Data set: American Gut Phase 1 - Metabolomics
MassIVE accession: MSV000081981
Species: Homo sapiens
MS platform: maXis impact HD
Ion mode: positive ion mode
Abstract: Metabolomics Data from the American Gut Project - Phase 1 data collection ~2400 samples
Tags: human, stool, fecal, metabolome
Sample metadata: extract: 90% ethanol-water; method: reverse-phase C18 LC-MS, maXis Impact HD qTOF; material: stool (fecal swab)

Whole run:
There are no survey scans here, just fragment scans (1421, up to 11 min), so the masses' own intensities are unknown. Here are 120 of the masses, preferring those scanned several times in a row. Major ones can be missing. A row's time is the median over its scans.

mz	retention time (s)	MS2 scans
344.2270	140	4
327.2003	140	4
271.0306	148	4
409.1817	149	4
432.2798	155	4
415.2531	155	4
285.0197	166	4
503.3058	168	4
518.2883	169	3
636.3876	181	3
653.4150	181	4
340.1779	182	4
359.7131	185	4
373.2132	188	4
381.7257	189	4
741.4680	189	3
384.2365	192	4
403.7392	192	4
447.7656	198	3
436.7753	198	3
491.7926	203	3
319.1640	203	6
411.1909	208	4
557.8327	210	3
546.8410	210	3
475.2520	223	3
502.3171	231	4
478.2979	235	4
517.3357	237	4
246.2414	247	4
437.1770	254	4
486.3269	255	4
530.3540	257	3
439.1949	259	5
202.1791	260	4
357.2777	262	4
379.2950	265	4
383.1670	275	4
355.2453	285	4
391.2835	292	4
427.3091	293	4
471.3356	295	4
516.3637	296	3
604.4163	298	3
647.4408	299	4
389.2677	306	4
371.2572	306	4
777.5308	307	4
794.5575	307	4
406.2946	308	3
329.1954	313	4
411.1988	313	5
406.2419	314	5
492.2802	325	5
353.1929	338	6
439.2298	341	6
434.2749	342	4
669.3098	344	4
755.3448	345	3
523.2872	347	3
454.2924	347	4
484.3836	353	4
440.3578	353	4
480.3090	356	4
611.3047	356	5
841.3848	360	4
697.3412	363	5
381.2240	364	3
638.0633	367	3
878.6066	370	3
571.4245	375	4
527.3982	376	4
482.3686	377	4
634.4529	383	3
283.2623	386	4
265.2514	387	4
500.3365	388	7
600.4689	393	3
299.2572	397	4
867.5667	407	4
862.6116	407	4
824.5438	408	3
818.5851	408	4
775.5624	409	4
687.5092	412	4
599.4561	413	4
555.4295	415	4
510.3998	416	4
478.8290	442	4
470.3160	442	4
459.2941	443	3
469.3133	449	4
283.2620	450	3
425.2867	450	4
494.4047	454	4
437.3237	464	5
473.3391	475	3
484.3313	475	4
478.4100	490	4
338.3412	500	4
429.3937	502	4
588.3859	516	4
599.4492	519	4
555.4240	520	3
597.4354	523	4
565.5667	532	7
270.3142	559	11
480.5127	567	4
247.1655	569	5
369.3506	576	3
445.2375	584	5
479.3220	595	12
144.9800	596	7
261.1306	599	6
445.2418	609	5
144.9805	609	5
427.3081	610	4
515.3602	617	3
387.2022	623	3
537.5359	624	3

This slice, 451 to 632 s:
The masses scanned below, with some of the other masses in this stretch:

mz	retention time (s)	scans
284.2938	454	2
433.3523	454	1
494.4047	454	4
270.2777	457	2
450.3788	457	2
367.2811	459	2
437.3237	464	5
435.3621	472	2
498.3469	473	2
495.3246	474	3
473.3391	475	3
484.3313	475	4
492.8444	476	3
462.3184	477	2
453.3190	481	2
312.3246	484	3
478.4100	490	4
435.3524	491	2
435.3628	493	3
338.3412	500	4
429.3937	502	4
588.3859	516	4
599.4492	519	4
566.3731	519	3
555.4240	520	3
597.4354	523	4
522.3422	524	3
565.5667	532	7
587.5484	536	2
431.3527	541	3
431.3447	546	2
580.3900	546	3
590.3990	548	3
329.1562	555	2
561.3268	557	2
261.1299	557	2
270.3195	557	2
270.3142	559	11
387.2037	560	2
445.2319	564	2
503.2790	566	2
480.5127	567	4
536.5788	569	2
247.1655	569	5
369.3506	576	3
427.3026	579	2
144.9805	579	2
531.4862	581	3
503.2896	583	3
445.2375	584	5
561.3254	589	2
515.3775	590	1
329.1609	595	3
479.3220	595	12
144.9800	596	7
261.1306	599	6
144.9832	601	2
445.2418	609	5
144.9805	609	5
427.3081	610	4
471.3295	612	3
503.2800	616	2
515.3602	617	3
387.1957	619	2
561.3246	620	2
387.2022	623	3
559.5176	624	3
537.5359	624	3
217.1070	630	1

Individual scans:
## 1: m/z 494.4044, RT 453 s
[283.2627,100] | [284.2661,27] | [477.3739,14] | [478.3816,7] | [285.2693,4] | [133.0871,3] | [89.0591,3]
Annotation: Ion formula probably C26H56NO7+. A better scan would help confirm this. Much of the strong signal is not assigned to this ion.

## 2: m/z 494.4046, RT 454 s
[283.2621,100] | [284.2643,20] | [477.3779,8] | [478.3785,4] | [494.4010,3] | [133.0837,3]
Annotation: Composition C26H56NO7+; not identified further. Much of the strong signal is not assigned to this ion.

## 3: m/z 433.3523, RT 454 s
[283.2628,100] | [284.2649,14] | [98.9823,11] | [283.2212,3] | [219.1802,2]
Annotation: [M+H]+ of C24H48O6; probably 2-[2-[2-(2-hydroxyethoxy)ethoxy]ethoxy]ethyl hexadecanoate, CCCCCCCCCCCCCCCC(=O)OCCOCCOCCOCCO or a near isomer.
Peak assignments: 283.2628: C18H35O2+

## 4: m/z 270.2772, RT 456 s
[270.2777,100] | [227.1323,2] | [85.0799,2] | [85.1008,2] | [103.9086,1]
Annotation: Ion formula probably C17H36NO+. A better scan would help confirm this.

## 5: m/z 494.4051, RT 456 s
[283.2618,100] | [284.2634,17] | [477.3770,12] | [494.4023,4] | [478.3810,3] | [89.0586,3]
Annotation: Composition C26H56NO7+; not identified further. Much of the strong signal is not assigned to this ion.

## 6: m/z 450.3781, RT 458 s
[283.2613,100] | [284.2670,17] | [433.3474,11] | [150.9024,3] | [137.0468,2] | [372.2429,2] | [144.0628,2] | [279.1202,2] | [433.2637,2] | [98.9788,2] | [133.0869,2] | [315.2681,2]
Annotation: Appears at about the same time as scan 3, and together they fit one molecule, C24H48O6, as [M+H]+ there and [M+NH4]+ here. The ion is then C24H52NO6+.

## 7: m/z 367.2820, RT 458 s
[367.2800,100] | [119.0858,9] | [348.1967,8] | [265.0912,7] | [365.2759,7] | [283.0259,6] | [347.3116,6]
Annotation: Ion formula probably C20H40NaO4+. A better scan would help confirm this.

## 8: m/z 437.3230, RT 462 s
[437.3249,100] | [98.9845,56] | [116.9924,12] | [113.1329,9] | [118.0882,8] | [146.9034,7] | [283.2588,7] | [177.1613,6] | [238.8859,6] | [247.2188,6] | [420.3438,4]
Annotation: Ion formula probably C24H46NaO5+. This ion alone may not settle the call.
Peak assignments: 437.3249: C24H46NaO5+ precursor; 113.1329: C8H17+

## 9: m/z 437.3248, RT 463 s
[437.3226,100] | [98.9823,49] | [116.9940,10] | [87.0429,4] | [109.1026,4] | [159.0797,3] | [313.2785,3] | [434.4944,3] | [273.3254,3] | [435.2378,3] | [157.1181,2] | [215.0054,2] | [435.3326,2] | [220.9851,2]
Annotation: Ion formula probably C24H46NaO5+. This ion alone may not settle the call.

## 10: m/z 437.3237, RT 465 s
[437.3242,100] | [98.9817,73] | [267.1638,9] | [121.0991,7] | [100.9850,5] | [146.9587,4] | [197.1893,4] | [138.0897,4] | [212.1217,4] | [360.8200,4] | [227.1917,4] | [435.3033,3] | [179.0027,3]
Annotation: Ion formula probably C24H46NaO5+. This ion alone may not settle the call.

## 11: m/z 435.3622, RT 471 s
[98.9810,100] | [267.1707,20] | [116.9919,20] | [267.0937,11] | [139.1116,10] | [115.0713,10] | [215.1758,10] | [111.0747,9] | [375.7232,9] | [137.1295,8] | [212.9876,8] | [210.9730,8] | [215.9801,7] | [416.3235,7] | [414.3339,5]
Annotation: Composition C24H52O4P+; not identified further. A better scan would help confirm this. Much of the strong signal is not assigned to this ion.

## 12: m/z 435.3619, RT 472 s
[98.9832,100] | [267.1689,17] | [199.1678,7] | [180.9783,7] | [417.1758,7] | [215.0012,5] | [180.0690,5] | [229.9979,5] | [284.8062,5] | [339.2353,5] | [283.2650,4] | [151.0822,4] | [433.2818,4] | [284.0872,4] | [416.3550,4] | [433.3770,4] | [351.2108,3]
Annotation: [M+H]+ of C24H51O4P; best candidate, uncertain: Tris(2-ethylhexyl)phosphate, CCCCC(CC)COP(=O)(OCC(CC)CCCC)OCC(CC)CCCC. A better scan would help confirm this.
Candidates for C24H51O4P [M+H]+, with the chance of each: 0.53 Tris(2-ethylhexyl)phosphate, CCCCC(CC)COP(=O)(OCC(CC)CCCC)OCC(CC)CCCC; 0.05 trioctyl phosphate, CCCCCCCCOP(=O)(OCCCCCCCC)OCCCCCCCC; 0.42 other
Peak assignments: 98.9832: H4O4P+

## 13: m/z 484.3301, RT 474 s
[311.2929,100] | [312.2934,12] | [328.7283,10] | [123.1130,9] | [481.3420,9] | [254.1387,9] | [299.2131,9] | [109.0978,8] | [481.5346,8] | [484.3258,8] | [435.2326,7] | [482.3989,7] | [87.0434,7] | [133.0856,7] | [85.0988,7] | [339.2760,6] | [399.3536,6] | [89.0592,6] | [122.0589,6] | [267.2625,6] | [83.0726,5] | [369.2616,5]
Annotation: Small ions: 89.0592 C4H9O2+, 87.0434 C4H7O2+.

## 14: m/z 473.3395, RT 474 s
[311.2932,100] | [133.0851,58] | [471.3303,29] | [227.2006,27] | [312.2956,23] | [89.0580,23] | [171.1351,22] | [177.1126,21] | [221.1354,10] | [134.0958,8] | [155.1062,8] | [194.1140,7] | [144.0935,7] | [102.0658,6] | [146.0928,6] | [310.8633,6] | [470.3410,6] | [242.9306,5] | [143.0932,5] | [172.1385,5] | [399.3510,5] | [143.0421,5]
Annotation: Ion formula probably C31H46NaO2+. A better scan would help confirm this.

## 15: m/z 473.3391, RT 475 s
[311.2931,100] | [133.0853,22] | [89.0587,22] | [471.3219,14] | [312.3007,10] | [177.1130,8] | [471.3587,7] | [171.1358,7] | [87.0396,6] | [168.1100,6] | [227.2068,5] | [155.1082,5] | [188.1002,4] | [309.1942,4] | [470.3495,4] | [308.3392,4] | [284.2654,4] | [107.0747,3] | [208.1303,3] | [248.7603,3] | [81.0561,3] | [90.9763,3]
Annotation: Tentatively Phylloquinone, CC(=CCC1=C(C)C(=O)c2ccccc2C1=O)CCCC(C)CCCC(C)CCCC(C)C or a related isomer (C31H46O2, [M+Na]+). A better scan would help confirm this.
Peak assignments: 311.2931: C20H39O2+

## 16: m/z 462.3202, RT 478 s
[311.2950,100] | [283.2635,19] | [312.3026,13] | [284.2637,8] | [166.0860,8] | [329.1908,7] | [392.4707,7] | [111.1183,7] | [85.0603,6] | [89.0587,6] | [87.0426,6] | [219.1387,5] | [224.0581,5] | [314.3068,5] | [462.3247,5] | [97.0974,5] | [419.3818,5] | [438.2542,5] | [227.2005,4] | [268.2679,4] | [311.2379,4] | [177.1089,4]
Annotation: Ion formula probably C27H44NO5+.
Candidates for C27H40O5 [M+NH4]+, with the chance of each: 0.14 CC1CCC2(OC1)OC1CC3C4CCC5CC(O)CCC5(C)C4C(=O)C(=O)C3(C)C1C2C; 0.09 Nummularogenin, CC1CCC2(OC1)OC1CC3C4CCC5CC(O)C(=O)CC5(C)C4CC(=O)C3(C)C1C2C; 0.08 CC1COC2(OC3CC4C5CCC6CC(O)CCC6(C)C5CC(=O)C4(C)C3C2C)C(=O)C1; 0.08 Kammogenin, CC1CCC2(OC1)OC1CC3C4CC=C5CC(O)C(O)CC5(C)C4CC(=O)C3(C)C1C2C; 0.61 other
Peak assignments: 462.3247: C27H44NO5+ precursor; 311.2950: C20H39O2+; 311.2379: C22H31O+; 283.2635: C18H35O2+; 227.2005: C14H27O2+; 219.1387: C14H19O2+; 166.0860: C9H12NO2+

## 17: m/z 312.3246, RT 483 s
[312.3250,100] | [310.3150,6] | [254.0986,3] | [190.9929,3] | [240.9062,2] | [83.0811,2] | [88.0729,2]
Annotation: Composition C20H42NO+; not identified further. A better scan would help confirm this.

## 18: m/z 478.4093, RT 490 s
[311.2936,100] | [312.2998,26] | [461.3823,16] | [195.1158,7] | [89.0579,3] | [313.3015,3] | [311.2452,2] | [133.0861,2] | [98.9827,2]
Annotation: Composition C26H56NO6+; not identified further. Much of the strong signal is not assigned to this ion.

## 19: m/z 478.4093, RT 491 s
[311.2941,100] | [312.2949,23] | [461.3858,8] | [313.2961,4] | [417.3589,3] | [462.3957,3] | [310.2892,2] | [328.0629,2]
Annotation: Composition C26H56NO6+; not identified further. Much of the strong signal is not assigned to this ion.

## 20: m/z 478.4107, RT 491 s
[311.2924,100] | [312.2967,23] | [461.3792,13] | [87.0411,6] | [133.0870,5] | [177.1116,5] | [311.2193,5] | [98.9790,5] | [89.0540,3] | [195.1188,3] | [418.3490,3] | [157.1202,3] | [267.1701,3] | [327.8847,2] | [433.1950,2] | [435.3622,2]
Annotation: Composition C26H56NO6+; not identified further. Much of the strong signal is not assigned to this ion.

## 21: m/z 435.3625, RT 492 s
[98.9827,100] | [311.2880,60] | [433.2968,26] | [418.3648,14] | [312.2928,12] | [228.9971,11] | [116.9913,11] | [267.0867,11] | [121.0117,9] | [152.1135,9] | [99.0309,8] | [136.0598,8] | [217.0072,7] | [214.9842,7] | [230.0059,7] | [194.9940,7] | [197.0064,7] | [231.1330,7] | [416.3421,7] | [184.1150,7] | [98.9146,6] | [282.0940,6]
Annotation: Ion formula probably C24H52O4P+. A better scan would help confirm this. Much of the strong signal is not assigned to this ion.

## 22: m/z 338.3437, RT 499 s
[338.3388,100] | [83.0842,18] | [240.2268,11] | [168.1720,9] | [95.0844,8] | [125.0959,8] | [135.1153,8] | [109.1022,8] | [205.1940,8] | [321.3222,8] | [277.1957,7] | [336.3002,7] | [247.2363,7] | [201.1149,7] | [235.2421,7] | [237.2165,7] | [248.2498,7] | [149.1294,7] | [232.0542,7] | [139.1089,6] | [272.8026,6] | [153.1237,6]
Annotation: Composition C22H44NO+; not identified further. A better scan would help confirm this.

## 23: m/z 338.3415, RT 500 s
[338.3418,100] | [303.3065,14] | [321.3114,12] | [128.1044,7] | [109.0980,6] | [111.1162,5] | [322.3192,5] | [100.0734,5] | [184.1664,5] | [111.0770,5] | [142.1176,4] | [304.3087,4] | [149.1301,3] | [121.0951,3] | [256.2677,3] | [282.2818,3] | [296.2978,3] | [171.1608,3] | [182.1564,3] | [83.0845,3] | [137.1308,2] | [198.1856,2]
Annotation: Composition C22H44NO+; not identified further.

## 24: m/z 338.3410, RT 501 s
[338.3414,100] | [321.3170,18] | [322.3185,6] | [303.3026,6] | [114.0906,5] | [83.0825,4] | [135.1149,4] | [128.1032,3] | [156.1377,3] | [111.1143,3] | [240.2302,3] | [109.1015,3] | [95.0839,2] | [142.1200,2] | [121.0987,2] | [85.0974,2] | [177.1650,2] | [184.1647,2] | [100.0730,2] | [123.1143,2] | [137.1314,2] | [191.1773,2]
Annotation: Composition C22H44NO+; not identified further.

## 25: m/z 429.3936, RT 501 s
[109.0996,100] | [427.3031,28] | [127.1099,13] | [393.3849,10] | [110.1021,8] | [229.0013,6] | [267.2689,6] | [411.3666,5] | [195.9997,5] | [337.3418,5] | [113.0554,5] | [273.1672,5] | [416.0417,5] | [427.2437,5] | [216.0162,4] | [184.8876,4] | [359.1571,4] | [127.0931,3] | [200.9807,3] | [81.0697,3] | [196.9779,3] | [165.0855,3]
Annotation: Composition C26H53O4+; not identified further. A better scan would help confirm this. Much of the strong signal is not assigned to this ion.

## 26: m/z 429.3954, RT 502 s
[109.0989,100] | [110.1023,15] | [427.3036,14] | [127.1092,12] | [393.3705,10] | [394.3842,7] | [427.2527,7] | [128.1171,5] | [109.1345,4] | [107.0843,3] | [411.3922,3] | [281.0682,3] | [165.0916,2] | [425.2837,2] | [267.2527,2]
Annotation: Composition C26H53O4+; not identified further. A better scan would help confirm this. Much of the strong signal is not assigned to this ion.

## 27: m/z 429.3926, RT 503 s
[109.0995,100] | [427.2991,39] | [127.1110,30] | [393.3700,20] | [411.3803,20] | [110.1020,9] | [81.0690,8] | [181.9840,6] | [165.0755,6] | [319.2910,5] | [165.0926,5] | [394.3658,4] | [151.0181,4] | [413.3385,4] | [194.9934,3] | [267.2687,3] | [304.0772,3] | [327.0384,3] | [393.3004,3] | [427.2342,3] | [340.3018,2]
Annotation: Composition C26H53O4+; not identified further. A better scan would help confirm this. Much of the strong signal is not assigned to this ion.

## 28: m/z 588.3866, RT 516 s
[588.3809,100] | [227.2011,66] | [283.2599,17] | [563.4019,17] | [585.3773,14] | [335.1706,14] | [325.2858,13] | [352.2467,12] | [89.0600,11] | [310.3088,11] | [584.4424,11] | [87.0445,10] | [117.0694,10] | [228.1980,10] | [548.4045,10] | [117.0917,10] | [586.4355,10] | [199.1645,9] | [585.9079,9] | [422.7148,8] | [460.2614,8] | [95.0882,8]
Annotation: Small ions: 117.0917 C6H13O2+, 117.0694 C9H9+, 89.0600 C4H9O2+, 87.0445 C4H7O2+.

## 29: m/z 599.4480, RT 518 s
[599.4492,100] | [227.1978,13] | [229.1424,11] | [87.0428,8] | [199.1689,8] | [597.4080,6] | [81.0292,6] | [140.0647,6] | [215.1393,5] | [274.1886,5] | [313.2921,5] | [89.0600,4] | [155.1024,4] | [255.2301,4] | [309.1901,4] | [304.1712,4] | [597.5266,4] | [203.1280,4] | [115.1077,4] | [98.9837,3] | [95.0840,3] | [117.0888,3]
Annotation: Ion formula probably C32H64NaO8+. This ion alone may not settle the call.

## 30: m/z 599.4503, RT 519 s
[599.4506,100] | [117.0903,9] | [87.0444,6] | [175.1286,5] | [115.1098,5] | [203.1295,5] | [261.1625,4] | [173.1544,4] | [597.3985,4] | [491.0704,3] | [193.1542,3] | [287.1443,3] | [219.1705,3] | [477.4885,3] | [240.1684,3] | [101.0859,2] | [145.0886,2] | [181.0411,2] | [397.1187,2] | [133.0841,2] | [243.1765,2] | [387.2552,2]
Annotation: Ion formula probably C32H64NaO8+. This ion alone may not settle the call.

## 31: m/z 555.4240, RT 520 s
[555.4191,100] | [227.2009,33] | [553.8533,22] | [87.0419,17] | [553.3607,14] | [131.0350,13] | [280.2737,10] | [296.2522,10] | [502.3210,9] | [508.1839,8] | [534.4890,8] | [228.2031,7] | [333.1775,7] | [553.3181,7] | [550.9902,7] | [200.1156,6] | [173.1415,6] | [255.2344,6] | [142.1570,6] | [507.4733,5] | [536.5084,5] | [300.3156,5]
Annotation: Ion formula probably C30H60NaO7+. A better scan would help confirm this.

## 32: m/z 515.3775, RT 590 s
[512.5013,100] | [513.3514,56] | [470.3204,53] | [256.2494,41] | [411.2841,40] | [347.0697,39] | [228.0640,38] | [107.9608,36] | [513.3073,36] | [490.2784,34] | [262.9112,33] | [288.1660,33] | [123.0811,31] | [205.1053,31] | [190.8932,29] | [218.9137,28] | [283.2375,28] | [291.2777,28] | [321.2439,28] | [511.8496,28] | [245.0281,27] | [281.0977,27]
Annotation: Neutral losses: C2H7N to 470.3204. Small ions: 123.0811 C8H11O+.

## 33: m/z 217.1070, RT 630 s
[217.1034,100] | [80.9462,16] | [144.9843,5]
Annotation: Reads as inorganic or metal-containing ion. A better scan would help confirm this.

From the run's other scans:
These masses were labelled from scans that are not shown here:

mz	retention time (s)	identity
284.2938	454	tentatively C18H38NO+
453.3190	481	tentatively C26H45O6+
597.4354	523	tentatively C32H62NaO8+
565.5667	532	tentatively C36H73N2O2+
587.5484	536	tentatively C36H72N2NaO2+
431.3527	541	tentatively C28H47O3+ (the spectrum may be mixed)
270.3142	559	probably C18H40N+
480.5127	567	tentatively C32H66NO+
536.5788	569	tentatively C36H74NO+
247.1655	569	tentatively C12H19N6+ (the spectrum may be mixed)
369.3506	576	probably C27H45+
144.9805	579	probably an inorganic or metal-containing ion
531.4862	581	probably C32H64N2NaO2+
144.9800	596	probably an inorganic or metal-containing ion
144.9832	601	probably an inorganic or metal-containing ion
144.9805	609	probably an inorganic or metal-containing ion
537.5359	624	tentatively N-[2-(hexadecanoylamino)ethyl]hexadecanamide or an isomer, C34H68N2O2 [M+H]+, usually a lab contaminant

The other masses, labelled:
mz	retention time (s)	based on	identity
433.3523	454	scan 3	likely 2-[2-[2-(2-hydroxyethoxy)ethoxy]ethoxy]ethyl hexadecanoate or an isomer, C24H48O6 [M+H]+, usually a lab contaminant
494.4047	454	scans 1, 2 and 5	tentatively C26H56NO7+ (the spectrum may be mixed)
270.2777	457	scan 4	tentatively C17H36NO+
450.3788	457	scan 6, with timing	probably [M+NH4]+ of the molecule that gives 433.3523 (C24H48O6), usually a lab contaminant
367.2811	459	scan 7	tentatively C20H40NaO4+
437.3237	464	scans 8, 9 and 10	tentatively C24H46NaO5+
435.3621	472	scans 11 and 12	tentatively Tris(2-ethylhexyl)phosphate, C24H51O4P [M+H]+, usually a lab contaminant
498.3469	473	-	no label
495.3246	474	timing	probably [M+2Na-H]+ of the molecule that gives 473.3391 (tentatively Phylloquinone or an isomer)
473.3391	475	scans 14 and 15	tentatively Phylloquinone or an isomer, C31H46O2 [M+Na]+
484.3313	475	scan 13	no label
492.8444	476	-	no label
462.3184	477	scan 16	tentatively C27H44NO5+
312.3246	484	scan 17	probably C20H42NO+
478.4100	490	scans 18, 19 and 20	probably C26H56NO6+ (the spectrum may be mixed)
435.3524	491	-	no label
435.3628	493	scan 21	tentatively C24H52O4P+ (the spectrum may be mixed)
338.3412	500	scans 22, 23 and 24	probably C22H44NO+
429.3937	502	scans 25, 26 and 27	probably C26H53O4+ (the spectrum may be mixed)
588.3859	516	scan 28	no label
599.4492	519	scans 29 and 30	tentatively C32H64NaO8+
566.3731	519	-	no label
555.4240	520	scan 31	tentatively C30H60NaO7+
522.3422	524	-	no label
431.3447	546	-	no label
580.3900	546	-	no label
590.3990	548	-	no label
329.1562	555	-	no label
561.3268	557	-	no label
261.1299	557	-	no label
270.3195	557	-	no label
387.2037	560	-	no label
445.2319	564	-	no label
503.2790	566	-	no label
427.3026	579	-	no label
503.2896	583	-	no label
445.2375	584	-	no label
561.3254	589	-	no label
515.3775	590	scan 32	no label
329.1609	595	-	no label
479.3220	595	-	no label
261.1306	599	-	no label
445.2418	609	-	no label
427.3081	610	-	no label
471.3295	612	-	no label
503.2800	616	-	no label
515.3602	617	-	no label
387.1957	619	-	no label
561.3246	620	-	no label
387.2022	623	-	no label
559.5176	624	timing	probably [M+Na]+ of the molecule that gives 537.5359 (tentatively N-[2-(hexadecanoylamino)ethyl]hexadecanamide or an isomer), usually a lab contaminant
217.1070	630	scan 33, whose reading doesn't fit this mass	no label

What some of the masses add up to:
- At 454 s, 2 masses probably come from one molecule, likely 2-[2-[2-(2-hydroxyethoxy)ethoxy]ethoxy]ethyl hexadecanoate or an isomer (C24H48O6), usually a lab contaminant: 433.3523 [M+H]+ and 450.3788 [M+NH4]+.
- At 475 s, 2 masses probably come from one molecule, tentatively Phylloquinone or an isomer (C31H46O2): 473.3391 [M+Na]+ and 495.3246 [M+2Na-H]+.
- At 624 s, 2 masses probably come from one molecule, tentatively N-[2-(hexadecanoylamino)ethyl]hexadecanamide or an isomer (C34H68N2O2), usually a lab contaminant: 537.5359 [M+H]+ and 559.5176 [M+Na]+.